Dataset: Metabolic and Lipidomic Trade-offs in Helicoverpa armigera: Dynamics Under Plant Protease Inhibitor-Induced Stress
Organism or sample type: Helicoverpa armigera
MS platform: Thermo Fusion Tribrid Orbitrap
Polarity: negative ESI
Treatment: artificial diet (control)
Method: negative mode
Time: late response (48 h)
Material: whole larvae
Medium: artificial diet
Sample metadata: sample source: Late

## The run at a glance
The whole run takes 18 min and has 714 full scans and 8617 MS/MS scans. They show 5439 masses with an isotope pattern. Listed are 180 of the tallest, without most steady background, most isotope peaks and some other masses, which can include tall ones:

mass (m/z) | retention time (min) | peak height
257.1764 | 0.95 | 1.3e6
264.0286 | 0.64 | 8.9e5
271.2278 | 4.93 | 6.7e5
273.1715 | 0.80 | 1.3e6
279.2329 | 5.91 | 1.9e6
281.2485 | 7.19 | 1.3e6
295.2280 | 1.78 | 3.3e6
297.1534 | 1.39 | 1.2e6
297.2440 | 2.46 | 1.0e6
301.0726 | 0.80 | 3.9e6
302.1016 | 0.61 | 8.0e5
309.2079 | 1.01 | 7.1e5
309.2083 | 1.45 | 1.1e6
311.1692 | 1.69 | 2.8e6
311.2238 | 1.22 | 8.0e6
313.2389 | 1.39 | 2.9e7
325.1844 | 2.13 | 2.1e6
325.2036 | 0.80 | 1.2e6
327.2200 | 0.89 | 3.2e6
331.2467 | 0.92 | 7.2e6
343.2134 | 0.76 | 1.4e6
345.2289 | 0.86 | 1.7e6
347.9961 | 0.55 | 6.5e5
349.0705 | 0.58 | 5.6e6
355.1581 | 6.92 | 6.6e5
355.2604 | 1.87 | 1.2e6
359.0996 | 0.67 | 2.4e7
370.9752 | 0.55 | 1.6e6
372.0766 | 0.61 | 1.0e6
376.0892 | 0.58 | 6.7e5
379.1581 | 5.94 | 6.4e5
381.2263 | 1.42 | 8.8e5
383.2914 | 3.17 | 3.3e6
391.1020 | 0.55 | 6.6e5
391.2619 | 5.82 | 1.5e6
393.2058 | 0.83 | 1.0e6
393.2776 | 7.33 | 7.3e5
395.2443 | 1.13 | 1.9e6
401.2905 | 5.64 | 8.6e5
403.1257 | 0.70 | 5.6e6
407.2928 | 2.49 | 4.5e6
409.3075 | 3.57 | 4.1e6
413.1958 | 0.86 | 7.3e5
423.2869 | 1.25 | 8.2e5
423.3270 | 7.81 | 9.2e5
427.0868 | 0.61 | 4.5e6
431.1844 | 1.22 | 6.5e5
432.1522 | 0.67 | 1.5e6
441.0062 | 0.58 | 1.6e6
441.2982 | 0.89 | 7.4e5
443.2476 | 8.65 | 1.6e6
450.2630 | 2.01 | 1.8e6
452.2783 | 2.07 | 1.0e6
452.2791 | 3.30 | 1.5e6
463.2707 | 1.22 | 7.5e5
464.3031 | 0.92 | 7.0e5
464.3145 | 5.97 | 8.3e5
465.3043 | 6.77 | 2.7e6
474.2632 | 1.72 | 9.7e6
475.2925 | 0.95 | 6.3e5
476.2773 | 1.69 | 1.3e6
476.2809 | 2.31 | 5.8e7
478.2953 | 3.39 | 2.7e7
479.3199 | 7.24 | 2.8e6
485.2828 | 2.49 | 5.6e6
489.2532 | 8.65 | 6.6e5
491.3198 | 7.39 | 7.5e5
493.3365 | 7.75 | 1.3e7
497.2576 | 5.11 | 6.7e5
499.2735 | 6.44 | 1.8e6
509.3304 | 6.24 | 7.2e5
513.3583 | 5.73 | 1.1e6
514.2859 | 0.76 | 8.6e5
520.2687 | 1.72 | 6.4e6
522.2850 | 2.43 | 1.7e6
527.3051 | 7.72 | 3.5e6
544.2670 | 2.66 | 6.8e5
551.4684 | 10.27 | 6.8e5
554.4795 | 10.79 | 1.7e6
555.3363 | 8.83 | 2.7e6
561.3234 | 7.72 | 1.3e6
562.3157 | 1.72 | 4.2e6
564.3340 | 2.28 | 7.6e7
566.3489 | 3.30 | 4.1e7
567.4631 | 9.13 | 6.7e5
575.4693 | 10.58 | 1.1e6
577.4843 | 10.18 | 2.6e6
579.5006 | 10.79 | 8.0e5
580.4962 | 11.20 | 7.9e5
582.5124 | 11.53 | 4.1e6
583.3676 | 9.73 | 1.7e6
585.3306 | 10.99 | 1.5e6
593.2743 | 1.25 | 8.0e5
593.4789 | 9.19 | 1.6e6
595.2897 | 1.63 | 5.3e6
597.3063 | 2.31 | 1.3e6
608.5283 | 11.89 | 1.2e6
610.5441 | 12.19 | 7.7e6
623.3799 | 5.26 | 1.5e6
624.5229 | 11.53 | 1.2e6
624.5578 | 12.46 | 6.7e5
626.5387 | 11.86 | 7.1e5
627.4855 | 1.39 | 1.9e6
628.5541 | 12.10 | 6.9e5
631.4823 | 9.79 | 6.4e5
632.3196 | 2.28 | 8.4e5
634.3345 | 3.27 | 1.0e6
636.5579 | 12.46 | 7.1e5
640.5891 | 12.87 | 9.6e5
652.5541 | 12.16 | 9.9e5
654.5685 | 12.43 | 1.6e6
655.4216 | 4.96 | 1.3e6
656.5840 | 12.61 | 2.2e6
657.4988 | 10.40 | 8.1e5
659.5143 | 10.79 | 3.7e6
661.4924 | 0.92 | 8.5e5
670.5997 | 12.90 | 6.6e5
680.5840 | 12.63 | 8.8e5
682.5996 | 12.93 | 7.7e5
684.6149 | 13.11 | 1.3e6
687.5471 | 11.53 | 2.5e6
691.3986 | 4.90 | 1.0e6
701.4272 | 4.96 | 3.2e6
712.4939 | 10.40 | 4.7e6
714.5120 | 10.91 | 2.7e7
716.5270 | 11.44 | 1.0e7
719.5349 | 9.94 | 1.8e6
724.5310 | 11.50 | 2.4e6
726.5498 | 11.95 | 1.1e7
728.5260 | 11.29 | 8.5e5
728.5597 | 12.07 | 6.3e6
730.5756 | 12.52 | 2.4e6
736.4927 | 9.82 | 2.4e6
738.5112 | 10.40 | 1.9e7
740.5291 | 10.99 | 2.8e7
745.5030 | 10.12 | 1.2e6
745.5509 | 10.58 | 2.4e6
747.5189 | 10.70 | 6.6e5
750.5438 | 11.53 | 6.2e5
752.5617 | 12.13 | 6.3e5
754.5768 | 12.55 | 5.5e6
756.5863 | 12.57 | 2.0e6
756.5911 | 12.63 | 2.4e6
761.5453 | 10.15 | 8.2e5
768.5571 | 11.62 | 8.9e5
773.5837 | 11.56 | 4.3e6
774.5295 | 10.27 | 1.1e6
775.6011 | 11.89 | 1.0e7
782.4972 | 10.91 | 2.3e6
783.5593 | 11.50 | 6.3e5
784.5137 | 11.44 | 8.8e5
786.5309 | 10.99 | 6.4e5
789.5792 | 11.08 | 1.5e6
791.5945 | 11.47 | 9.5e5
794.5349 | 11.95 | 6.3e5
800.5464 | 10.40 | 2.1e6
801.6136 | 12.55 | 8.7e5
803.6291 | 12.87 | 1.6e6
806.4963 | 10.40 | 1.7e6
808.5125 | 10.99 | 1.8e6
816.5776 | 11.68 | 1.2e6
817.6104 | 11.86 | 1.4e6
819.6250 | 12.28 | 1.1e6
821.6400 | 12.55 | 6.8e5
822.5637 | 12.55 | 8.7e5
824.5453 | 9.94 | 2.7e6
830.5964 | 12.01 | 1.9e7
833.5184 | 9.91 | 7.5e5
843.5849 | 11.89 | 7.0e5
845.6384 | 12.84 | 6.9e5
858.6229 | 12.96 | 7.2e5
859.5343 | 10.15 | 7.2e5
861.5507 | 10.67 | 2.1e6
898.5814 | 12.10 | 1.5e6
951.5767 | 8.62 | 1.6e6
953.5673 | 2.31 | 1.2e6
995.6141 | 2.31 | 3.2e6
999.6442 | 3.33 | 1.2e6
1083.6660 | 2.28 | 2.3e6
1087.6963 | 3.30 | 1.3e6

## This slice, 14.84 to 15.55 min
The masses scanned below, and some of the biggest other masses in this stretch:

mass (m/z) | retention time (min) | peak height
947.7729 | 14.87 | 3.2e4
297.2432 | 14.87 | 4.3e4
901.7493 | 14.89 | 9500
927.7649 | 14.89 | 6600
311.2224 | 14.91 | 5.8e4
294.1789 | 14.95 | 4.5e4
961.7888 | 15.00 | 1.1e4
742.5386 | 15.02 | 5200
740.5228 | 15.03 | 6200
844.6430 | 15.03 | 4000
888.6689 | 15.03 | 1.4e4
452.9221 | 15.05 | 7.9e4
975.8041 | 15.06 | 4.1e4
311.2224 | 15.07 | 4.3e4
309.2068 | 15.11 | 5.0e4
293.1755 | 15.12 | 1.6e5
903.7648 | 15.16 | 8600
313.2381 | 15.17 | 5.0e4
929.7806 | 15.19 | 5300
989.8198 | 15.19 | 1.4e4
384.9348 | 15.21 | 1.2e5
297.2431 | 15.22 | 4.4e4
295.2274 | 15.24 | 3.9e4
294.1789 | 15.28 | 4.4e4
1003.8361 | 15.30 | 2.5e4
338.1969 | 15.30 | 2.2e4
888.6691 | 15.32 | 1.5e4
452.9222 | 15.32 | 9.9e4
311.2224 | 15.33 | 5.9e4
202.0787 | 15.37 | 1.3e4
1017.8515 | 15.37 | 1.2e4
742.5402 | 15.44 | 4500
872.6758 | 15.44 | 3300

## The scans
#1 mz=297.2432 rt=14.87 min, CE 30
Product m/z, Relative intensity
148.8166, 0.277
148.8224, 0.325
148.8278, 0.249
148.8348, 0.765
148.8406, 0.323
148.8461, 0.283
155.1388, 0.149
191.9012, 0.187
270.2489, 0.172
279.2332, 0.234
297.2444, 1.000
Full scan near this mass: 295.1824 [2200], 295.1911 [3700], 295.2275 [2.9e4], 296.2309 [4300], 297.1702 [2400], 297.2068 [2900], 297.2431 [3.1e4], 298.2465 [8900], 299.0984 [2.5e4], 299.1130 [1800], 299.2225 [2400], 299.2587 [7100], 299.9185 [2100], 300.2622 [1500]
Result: Ion formula C18H33O3-; adduct and structure open. A better scan would help confirm this. Some main peaks are unassigned, so the spectrum may be mixed.

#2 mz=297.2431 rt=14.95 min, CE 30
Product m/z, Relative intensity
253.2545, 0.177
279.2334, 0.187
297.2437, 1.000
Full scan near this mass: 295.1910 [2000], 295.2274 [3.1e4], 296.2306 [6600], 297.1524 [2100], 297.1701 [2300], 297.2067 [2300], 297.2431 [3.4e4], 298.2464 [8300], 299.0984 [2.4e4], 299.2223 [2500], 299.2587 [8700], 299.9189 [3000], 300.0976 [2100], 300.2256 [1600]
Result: Ion formula C18H33O3-; adduct and structure open.
Fragment ions: m/z 253.2545 C17H33O- (CO2 lost); m/z 279.2334 C18H31O2- (H2O lost); m/z 297.2437 C18H33O3- (precursor)

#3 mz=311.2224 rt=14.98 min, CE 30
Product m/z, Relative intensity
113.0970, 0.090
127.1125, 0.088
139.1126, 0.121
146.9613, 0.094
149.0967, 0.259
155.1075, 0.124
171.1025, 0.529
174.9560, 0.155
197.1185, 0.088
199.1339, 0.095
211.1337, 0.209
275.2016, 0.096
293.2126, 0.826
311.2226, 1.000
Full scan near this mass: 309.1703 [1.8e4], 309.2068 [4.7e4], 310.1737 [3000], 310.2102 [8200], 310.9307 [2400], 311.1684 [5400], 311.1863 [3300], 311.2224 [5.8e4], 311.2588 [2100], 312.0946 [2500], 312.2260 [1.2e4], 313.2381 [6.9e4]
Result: Ion formula C18H31O4-; adduct and structure open.
Fragment ions: m/z 113.0970 C7H13O- (C11H18O3 lost); m/z 127.1125 C8H15O- (C10H16O3 lost); m/z 139.1126 C9H15O- (C9H16O3 lost); m/z 149.0967 C10H13O- (C8H18O3 lost); m/z 155.1075 C9H15O2- (C9H16O2 lost); m/z 171.1025 C9H15O3- (C9H16O lost); m/z 197.1185 C11H17O3- (C7H14O lost); m/z 199.1339 C11H19O3- (C7H12O lost); m/z 211.1337 C12H19O3- (C6H12O lost); m/z 275.2016 C18H27O2- (2 H2O lost); m/z 293.2126 C18H29O3- (H2O lost); m/z 311.2226 C18H31O4- (precursor)

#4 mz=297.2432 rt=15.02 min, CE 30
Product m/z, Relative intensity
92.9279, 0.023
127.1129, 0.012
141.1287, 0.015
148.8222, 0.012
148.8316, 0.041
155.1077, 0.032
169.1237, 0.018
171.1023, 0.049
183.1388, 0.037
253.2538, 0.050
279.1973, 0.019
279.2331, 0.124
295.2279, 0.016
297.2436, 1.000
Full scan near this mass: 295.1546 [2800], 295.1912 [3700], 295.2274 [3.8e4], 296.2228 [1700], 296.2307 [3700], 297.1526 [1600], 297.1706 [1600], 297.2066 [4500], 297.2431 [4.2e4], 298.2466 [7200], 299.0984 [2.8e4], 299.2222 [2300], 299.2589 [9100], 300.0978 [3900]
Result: Ion formula C18H33O3-; adduct and structure open.
Fragment ions: m/z 127.1129 C8H15O- (C10H18O2 lost); m/z 141.1287 C9H17O- (C9H16O2 lost); m/z 155.1077 C9H15O2- (C9H18O lost); m/z 169.1237 C10H17O2- (C8H16O lost); m/z 171.1023 C9H15O3- (C9H18 lost); m/z 183.1388 C11H19O2- (C7H14O lost); m/z 253.2538 C17H33O- (CO2 lost); m/z 279.2331 C18H31O2- (H2O lost); m/z 297.2436 C18H33O3- (precursor)

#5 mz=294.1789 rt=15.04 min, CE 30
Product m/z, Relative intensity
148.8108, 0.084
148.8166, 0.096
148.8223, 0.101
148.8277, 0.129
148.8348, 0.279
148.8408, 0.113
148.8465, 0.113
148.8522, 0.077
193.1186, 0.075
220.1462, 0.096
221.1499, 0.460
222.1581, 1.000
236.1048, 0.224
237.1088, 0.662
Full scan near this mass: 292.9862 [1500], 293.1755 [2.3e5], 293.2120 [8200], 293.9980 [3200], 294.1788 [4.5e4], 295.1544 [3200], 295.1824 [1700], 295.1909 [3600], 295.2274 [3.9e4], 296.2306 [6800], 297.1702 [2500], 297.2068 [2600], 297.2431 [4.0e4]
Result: Ion formula C17H25O4-; adduct and structure open. The selected precursor is its M+1 isotope peak.

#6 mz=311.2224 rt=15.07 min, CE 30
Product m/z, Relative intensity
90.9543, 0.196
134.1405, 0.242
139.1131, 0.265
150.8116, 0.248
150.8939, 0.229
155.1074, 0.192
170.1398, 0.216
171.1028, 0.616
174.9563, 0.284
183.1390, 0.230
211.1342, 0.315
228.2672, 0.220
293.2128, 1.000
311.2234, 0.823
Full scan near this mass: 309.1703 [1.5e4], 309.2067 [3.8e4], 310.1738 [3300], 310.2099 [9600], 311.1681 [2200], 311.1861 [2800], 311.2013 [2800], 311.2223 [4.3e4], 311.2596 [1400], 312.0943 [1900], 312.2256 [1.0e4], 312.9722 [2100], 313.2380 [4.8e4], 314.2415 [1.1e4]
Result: Ion formula C18H31O4-; adduct and structure open.
Fragment ions: m/z 139.1131 C9H15O- (C9H16O3 lost); m/z 155.1074 C9H15O2- (C9H16O2 lost); m/z 171.1028 C9H15O3- (C9H16O lost); m/z 183.1390 C11H19O2- (C7H12O2 lost); m/z 211.1342 C12H19O3- (C6H12O lost); m/z 293.2128 C18H29O3- (H2O lost); m/z 311.2234 C18H31O4- (precursor)

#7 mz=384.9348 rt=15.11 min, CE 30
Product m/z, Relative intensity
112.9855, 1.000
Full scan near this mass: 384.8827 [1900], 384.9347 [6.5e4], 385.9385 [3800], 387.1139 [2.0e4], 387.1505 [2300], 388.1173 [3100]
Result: Reads as salt cluster ion (C6O6F9Na2-).

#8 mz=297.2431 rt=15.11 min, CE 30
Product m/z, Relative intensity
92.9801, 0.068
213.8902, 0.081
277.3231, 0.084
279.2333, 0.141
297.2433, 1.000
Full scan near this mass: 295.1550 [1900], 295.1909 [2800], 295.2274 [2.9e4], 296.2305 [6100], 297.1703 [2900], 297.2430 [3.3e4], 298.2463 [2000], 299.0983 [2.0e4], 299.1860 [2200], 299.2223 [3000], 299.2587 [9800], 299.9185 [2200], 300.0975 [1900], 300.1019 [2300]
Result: Ion formula C18H33O3-; adduct and structure open.

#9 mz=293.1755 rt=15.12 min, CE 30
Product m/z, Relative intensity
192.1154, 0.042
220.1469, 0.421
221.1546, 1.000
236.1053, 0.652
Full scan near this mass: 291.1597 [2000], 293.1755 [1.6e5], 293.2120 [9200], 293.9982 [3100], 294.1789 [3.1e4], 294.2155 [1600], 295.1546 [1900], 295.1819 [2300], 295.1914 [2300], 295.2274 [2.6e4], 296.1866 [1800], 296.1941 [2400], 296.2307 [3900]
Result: Formula candidates: C17H25O4- 0.89. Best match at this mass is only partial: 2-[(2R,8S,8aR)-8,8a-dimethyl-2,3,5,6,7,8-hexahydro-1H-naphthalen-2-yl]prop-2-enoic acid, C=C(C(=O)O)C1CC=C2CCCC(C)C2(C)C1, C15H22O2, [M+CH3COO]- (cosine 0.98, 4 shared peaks).

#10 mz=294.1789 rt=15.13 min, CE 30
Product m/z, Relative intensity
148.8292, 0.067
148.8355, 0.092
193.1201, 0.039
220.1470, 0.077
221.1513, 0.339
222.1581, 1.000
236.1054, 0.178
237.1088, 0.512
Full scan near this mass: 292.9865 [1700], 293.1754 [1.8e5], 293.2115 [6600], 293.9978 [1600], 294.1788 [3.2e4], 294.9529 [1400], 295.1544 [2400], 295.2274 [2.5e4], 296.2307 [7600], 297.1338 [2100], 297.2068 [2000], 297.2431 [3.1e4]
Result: Ion formula C17H25O4-; adduct and structure open. The selected precursor is its M+1 isotope peak.

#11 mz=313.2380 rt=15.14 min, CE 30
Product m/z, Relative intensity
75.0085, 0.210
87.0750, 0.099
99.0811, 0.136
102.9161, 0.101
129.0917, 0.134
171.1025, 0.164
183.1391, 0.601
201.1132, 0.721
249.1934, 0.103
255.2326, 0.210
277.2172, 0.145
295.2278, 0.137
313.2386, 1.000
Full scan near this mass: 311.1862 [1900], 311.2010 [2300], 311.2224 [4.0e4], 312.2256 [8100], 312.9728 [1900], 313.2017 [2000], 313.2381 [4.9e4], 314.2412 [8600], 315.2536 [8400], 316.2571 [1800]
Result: Likely the lipid FA 18:1;O2 (C18H34O4, [M-H]-).
Fragment ions: m/z 75.0085 C2H3O3-; m/z 99.0811 C6H11O-; m/z 129.0917 C7H13O2- (C11H20O2 lost); m/z 171.1025 C9H15O3- (C9H18O lost); m/z 183.1391 C11H19O2- (C7H14O2 lost); m/z 201.1132 C10H17O4- (C8H16 lost); m/z 255.2326 C16H31O2- (C2H2O2 lost); m/z 277.2172 C18H29O2- (2 H2O lost); m/z 295.2278 C18H31O3- (H2O lost); m/z 313.2386 C18H33O4- (precursor)

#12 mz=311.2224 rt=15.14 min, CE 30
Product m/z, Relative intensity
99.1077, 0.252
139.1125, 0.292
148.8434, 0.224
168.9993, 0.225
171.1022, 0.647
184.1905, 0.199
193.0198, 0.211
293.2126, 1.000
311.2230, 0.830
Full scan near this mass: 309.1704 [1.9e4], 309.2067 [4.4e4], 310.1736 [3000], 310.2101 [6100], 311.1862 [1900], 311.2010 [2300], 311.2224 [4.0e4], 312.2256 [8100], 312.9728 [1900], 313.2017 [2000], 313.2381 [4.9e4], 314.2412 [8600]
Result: Ion formula C18H31O4-; adduct and structure open.
Fragment ions: m/z 139.1125 C9H15O- (C9H16O3 lost); m/z 171.1022 C9H15O3- (C9H16O lost); m/z 293.2126 C18H29O3- (H2O lost); m/z 311.2230 C18H31O4- (precursor)

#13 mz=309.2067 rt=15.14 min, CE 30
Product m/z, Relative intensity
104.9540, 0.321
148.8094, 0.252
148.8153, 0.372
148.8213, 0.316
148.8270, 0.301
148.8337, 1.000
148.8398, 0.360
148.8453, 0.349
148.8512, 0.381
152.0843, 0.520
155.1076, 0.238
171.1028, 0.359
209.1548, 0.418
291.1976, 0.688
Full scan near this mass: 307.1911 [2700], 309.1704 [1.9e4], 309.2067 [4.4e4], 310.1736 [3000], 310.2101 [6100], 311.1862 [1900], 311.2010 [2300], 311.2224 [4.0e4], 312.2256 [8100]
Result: Ion formula C18H29O4-; adduct and structure open. Some main peaks are unassigned, so the spectrum may be mixed.

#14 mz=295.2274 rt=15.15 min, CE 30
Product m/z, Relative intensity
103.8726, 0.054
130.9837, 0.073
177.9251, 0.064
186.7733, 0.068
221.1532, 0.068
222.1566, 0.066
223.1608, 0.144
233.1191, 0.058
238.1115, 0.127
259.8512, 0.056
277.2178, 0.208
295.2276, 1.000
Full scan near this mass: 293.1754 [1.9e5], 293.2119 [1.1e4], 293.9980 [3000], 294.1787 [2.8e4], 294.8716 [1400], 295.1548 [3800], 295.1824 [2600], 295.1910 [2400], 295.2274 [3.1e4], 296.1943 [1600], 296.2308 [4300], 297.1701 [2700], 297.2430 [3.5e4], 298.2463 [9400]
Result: Ion formula probably C18H31O3-.

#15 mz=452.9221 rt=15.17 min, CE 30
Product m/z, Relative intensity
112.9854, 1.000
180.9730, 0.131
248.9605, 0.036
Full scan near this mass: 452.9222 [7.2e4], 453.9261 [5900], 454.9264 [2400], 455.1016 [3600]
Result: Reads as salt cluster ion (C7H7O14Na6-).

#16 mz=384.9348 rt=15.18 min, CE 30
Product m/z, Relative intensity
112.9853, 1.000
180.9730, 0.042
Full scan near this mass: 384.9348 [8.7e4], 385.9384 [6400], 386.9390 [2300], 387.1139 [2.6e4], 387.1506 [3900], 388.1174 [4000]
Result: Reads as salt cluster ion (C6O6F9Na2-).

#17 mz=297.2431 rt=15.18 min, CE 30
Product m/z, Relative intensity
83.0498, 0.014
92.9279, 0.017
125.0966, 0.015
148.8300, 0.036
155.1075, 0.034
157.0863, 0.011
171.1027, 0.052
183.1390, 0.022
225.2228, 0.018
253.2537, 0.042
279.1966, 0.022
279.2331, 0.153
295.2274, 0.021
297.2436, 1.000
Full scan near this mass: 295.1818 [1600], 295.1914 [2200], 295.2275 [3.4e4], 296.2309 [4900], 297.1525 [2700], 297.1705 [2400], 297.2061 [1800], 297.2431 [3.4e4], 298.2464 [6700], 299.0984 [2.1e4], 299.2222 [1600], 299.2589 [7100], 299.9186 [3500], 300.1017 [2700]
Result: Ion formula C18H33O3-; adduct and structure open.
Fragment ions: m/z 83.0498 C5H7O-; m/z 125.0966 C8H13O- (C10H20O2 lost); m/z 155.1075 C9H15O2- (C9H18O lost); m/z 157.0863 C8H13O3- (C10H20 lost); m/z 171.1027 C9H15O3- (C9H18 lost); m/z 183.1390 C11H19O2- (C7H14O lost); m/z 225.2228 C15H29O- (C3H4O2 lost); m/z 253.2537 C17H33O- (CO2 lost); m/z 279.2331 C18H31O2- (H2O lost); m/z 297.2436 C18H33O3- (precursor)

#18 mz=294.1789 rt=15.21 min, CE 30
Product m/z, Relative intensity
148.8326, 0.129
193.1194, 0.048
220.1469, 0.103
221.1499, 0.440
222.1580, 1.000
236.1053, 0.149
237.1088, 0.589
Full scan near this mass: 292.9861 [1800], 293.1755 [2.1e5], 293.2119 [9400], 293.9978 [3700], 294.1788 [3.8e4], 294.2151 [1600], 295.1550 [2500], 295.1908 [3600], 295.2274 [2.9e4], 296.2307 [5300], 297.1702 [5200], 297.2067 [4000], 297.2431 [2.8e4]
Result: Ion formula C17H25O4-; adduct and structure open. The selected precursor is its M+1 isotope peak.

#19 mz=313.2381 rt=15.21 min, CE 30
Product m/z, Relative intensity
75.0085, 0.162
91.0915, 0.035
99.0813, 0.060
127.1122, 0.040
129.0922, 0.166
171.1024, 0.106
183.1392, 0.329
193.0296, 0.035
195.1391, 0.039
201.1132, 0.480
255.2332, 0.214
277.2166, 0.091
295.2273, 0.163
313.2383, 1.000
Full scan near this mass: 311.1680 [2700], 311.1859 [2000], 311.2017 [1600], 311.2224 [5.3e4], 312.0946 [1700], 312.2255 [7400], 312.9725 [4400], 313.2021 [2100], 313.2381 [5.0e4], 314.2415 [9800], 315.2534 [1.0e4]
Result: Likely the lipid FA 18:1;O2 (C18H34O4, [M-H]-).
Fragment ions: m/z 75.0085 C2H3O3-; m/z 99.0813 C6H11O-; m/z 127.1122 C8H15O- (C10H18O3 lost); m/z 129.0922 C7H13O2- (C11H20O2 lost); m/z 171.1024 C9H15O3- (C9H18O lost); m/z 183.1392 C11H19O2- (C7H14O2 lost); m/z 195.1391 C12H19O2- (C6H14O2 lost); m/z 201.1132 C10H17O4- (C8H16 lost); m/z 255.2332 C16H31O2- (C2H2O2 lost); m/z 277.2166 C18H29O2- (2 H2O lost); m/z 295.2273 C18H31O3- (H2O lost); m/z 313.2383 C18H33O4- (precursor)

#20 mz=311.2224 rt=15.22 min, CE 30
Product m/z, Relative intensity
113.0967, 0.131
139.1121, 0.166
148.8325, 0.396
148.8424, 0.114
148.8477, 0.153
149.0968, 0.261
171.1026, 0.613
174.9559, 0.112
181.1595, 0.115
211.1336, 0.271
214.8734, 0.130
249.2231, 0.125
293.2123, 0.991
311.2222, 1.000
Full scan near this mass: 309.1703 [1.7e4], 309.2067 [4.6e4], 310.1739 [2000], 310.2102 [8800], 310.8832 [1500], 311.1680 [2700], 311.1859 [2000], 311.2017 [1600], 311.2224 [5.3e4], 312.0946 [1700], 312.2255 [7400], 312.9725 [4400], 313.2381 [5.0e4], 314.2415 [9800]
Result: Ion formula probably C18H31O4-.
Fragment ions: m/z 113.0967 C7H13O- (C11H18O3 lost); m/z 139.1121 C9H15O- (C9H16O3 lost); m/z 149.0968 C10H13O- (C8H18O3 lost); m/z 171.1026 C9H15O3- (C9H16O lost); m/z 181.1595 C12H21O- (C6H10O3 lost); m/z 211.1336 C12H19O3- (C6H12O lost); m/z 249.2231 C17H29O- (CH2O3 lost); m/z 293.2123 C18H29O3- (H2O lost); m/z 311.2222 C18H31O4- (precursor)

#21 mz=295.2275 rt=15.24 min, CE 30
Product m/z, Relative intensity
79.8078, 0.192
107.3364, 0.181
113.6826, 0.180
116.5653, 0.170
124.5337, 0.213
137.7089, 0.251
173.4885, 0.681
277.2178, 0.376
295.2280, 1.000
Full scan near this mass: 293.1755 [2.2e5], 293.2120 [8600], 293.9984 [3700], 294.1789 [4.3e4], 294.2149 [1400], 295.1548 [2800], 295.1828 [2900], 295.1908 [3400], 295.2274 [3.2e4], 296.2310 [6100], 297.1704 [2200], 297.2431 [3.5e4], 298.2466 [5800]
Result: Ion formula C18H31O3-; adduct and structure open. A better scan would help confirm this. Some main peaks are unassigned, so the spectrum may be mixed.

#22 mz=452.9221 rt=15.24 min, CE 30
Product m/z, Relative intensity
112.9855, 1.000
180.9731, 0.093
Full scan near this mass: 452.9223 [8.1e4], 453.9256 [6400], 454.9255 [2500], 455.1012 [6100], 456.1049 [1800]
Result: Likely inorganic or metal-containing ion.

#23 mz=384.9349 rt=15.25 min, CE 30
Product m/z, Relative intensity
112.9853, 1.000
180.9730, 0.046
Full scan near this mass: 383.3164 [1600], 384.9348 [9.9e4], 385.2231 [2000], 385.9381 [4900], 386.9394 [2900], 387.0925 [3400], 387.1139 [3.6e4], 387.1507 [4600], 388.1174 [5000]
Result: Reads as salt cluster ion (C6O6F9Na2-).

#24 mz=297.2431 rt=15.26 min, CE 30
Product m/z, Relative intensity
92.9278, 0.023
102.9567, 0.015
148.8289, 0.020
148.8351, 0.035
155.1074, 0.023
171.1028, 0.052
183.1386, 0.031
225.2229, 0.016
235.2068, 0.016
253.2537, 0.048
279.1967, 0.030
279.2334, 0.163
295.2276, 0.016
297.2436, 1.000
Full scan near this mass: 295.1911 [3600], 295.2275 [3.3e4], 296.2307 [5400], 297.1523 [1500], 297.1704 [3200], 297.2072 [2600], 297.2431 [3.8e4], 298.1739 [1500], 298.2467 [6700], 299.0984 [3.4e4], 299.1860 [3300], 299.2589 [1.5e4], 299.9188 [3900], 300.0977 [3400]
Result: Ion formula C18H33O3-; adduct and structure open.
Fragment ions: m/z 155.1074 C9H15O2- (C9H18O lost); m/z 171.1028 C9H15O3- (C9H18 lost); m/z 183.1386 C11H19O2- (C7H14O lost); m/z 225.2229 C15H29O- (C3H4O2 lost); m/z 235.2068 C16H27O- (C2H6O2 lost); m/z 253.2537 C17H33O- (CO2 lost); m/z 279.2334 C18H31O2- (H2O lost); m/z 297.2436 C18H33O3- (precursor)

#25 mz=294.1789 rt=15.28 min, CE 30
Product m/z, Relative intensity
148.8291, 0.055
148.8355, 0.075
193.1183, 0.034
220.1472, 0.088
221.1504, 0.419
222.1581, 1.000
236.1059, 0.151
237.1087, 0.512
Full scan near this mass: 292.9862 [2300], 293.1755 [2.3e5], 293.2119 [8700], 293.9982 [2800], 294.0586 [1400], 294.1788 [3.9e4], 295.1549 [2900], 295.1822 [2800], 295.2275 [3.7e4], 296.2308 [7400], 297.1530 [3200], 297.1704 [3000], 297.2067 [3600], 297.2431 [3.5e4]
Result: Ion formula C17H25O4-; adduct and structure open. The selected precursor is its M+1 isotope peak.

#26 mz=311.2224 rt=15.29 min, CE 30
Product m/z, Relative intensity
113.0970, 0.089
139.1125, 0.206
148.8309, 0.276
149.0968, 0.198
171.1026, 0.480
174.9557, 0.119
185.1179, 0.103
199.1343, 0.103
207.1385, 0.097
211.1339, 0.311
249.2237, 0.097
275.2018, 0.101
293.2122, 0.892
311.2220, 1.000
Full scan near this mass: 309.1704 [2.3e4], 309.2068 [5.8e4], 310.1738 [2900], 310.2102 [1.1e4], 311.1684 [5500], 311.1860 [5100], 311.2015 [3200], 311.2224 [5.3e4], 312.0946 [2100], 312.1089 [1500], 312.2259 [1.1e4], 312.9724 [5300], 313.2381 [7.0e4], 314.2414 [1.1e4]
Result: Ion formula C18H31O4-; adduct and structure open. Class: Fatty Acyls.
Fragment ions: m/z 113.0970 C7H13O- (C11H18O3 lost); m/z 139.1125 C9H15O- (C9H16O3 lost); m/z 149.0968 C10H13O- (C8H18O3 lost); m/z 171.1026 C9H15O3- (C9H16O lost); m/z 185.1179 C10H17O3- (C8H14O lost); m/z 199.1343 C11H19O3- (C7H12O lost); m/z 207.1385 C13H19O2- (C5H12O2 lost); m/z 211.1339 C12H19O3- (C6H12O lost); m/z 249.2237 C17H29O- (CH2O3 lost); m/z 275.2018 C18H27O2- (2 H2O lost); m/z 293.2122 C18H29O3- (H2O lost); m/z 311.2220 C18H31O4- (precursor)

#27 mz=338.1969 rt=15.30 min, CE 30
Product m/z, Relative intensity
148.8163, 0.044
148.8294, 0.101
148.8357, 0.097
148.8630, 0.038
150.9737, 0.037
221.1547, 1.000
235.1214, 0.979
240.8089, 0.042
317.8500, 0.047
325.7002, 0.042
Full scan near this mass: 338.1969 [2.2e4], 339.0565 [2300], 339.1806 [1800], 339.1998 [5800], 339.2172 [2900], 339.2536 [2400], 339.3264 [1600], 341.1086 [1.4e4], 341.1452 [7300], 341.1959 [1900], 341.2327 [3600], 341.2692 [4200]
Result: Ion formula probably C18H28NO5-. A better scan would help confirm this.
Fragment ions: m/z 221.1547 C14H21O2- (C4H7NO3 lost); m/z 235.1214 C13H17NO3-•

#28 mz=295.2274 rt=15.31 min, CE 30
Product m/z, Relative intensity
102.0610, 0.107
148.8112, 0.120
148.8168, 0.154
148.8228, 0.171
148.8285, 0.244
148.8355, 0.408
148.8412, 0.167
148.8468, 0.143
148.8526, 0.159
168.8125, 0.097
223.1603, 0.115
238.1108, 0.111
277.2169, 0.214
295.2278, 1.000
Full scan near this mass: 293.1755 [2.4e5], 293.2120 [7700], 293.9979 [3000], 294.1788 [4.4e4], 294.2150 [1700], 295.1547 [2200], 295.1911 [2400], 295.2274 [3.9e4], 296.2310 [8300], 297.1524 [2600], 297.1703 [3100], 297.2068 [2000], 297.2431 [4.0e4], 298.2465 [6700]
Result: Ion formula C18H31O3-; adduct and structure open. A better scan would help confirm this. Some main peaks are unassigned, so the spectrum may be mixed.

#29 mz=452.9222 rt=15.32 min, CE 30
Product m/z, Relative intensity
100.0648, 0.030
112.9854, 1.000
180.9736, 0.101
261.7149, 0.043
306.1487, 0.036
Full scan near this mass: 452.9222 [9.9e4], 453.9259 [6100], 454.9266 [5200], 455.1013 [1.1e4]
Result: Likely inorganic or metal-containing ion.

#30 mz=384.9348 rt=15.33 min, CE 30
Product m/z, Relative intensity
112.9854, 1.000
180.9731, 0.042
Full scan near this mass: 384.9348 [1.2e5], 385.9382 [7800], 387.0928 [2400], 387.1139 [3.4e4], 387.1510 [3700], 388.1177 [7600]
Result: Reads as salt cluster ion (C6O6F9Na2-).

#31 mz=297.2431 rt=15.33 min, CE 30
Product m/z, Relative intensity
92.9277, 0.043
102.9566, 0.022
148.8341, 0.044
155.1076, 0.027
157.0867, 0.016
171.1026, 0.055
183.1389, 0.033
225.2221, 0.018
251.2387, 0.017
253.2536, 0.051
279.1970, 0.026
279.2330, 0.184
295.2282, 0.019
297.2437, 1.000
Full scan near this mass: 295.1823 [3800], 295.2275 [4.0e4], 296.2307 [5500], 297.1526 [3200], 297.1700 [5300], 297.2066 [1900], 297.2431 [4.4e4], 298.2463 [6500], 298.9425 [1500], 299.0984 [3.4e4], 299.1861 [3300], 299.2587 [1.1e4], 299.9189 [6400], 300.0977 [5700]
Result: Ion formula C18H33O3-; adduct and structure open.
Fragment ions: m/z 155.1076 C9H15O2- (C9H18O lost); m/z 157.0867 C8H13O3- (C10H20 lost); m/z 171.1026 C9H15O3- (C9H18 lost); m/z 183.1389 C11H19O2- (C7H14O lost); m/z 225.2221 C15H29O- (C3H4O2 lost); m/z 251.2387 C17H31O- (CH2O2 lost); m/z 253.2536 C17H33O- (CO2 lost); m/z 279.2330 C18H31O2- (H2O lost); m/z 297.2437 C18H33O3- (precursor)

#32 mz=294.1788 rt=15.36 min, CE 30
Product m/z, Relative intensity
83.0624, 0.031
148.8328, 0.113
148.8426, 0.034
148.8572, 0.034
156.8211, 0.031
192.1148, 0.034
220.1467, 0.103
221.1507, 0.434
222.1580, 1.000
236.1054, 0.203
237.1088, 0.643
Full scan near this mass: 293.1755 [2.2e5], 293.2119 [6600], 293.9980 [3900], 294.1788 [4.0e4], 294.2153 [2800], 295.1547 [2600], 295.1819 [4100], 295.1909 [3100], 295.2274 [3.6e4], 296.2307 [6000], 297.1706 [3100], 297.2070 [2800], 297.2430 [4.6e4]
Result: Ion formula C17H25O4-; adduct and structure open. The selected precursor is its M+1 isotope peak.

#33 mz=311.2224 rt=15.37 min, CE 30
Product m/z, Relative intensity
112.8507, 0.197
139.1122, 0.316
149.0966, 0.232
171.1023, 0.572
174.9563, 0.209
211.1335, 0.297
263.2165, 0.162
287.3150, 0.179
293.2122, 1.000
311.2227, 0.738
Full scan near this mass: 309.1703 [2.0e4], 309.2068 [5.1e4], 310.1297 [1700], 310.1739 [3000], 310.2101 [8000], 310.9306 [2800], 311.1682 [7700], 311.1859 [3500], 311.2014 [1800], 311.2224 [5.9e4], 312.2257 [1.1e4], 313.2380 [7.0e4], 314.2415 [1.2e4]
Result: Ion formula C18H31O4-; adduct and structure open.
Fragment ions: m/z 139.1122 C9H15O- (C9H16O3 lost); m/z 149.0966 C10H13O- (C8H18O3 lost); m/z 171.1023 C9H15O3- (C9H16O lost); m/z 211.1335 C12H19O3- (C6H12O lost); m/z 293.2122 C18H29O3- (H2O lost); m/z 311.2227 C18H31O4- (precursor)

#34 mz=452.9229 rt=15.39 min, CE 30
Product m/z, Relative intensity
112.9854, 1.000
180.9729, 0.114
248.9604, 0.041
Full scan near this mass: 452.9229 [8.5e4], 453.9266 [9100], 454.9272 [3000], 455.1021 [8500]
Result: Reads as salt cluster ion (C7H7O14Na6-).

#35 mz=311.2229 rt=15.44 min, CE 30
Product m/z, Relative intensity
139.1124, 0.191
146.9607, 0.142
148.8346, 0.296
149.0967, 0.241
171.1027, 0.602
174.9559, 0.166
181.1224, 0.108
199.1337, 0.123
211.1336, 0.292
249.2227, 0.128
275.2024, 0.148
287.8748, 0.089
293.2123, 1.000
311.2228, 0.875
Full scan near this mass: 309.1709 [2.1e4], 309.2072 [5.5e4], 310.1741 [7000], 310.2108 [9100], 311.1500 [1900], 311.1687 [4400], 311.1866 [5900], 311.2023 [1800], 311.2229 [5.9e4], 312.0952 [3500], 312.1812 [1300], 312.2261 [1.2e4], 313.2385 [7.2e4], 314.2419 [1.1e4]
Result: Ion formula C18H31O4-; adduct and structure open.
Fragment ions: m/z 139.1124 C9H15O- (C9H16O3 lost); m/z 149.0967 C10H13O- (C8H18O3 lost); m/z 171.1027 C9H15O3- (C9H16O lost); m/z 181.1224 C11H17O2- (C7H14O2 lost); m/z 199.1337 C11H19O3- (C7H12O lost); m/z 211.1336 C12H19O3- (C6H12O lost); m/z 249.2227 C17H29O- (CH2O3 lost); m/z 275.2024 C18H27O2- (2 H2O lost); m/z 293.2123 C18H29O3- (H2O lost); m/z 311.2228 C18H31O4- (precursor)

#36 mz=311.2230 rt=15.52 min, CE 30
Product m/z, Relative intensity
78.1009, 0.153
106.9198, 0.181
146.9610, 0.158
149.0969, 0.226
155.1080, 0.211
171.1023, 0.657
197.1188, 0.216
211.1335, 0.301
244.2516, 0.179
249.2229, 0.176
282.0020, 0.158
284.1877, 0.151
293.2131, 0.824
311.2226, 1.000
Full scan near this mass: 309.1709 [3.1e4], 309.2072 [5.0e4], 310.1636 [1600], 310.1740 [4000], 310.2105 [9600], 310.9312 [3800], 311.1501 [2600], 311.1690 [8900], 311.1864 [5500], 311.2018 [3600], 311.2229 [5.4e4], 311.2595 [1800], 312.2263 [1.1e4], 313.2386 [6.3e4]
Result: Ion formula C18H31O4-; adduct and structure open.
Fragment ions: m/z 149.0969 C10H13O- (C8H18O3 lost); m/z 155.1080 C9H15O2- (C9H16O2 lost); m/z 171.1023 C9H15O3- (C9H16O lost); m/z 197.1188 C11H17O3- (C7H14O lost); m/z 211.1335 C12H19O3- (C6H12O lost); m/z 249.2229 C17H29O- (CH2O3 lost); m/z 293.2131 C18H29O3- (H2O lost); m/z 311.2226 C18H31O4- (precursor)

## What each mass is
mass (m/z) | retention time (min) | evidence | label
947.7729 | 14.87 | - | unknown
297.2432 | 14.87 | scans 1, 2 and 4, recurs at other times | probably C18H33O3- (the spectrum may be mixed) (perhaps background, or a peak's tail)
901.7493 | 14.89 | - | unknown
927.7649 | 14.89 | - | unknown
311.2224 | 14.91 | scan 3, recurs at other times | C18H31O4- (perhaps background, or a peak's tail)
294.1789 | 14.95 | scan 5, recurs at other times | perhaps an isotope peak of C17H25O4- (perhaps background, or a peak's tail)
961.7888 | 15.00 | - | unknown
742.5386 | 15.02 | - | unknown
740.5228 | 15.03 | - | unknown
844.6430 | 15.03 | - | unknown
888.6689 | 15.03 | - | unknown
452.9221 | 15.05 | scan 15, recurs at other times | probably a salt cluster ion (perhaps background, or a peak's tail)
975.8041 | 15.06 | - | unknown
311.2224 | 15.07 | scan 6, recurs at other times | C18H31O4- (perhaps background, or a peak's tail)
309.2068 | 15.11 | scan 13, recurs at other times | probably C18H29O4- (the spectrum may be mixed) (perhaps background, or a peak's tail)
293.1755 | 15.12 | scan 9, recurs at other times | unknown (perhaps background, or a peak's tail)
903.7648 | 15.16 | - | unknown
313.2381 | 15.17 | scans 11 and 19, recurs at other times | likely FA 18:1;O2, C18H34O4 [M-H]- (perhaps background, or a peak's tail)
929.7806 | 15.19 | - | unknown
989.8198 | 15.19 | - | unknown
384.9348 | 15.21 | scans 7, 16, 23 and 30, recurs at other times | probably a salt cluster ion (perhaps background, or a peak's tail)
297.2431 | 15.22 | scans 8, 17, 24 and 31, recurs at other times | probably C18H33O3- (perhaps background, or a peak's tail)
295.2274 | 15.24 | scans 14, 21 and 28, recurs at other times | tentatively C18H31O3- (perhaps background, or a peak's tail)
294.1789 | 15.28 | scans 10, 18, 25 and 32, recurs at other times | perhaps an isotope peak of C17H25O4- (perhaps background, or a peak's tail)
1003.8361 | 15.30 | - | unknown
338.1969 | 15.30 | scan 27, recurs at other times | tentatively C18H28NO5- (perhaps background, or a peak's tail)
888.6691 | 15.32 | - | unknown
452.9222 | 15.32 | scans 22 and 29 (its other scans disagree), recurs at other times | probably an inorganic or metal-containing ion (perhaps background, or a peak's tail)
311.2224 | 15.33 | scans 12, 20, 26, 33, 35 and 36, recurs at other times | C18H31O4- (perhaps background, or a peak's tail)
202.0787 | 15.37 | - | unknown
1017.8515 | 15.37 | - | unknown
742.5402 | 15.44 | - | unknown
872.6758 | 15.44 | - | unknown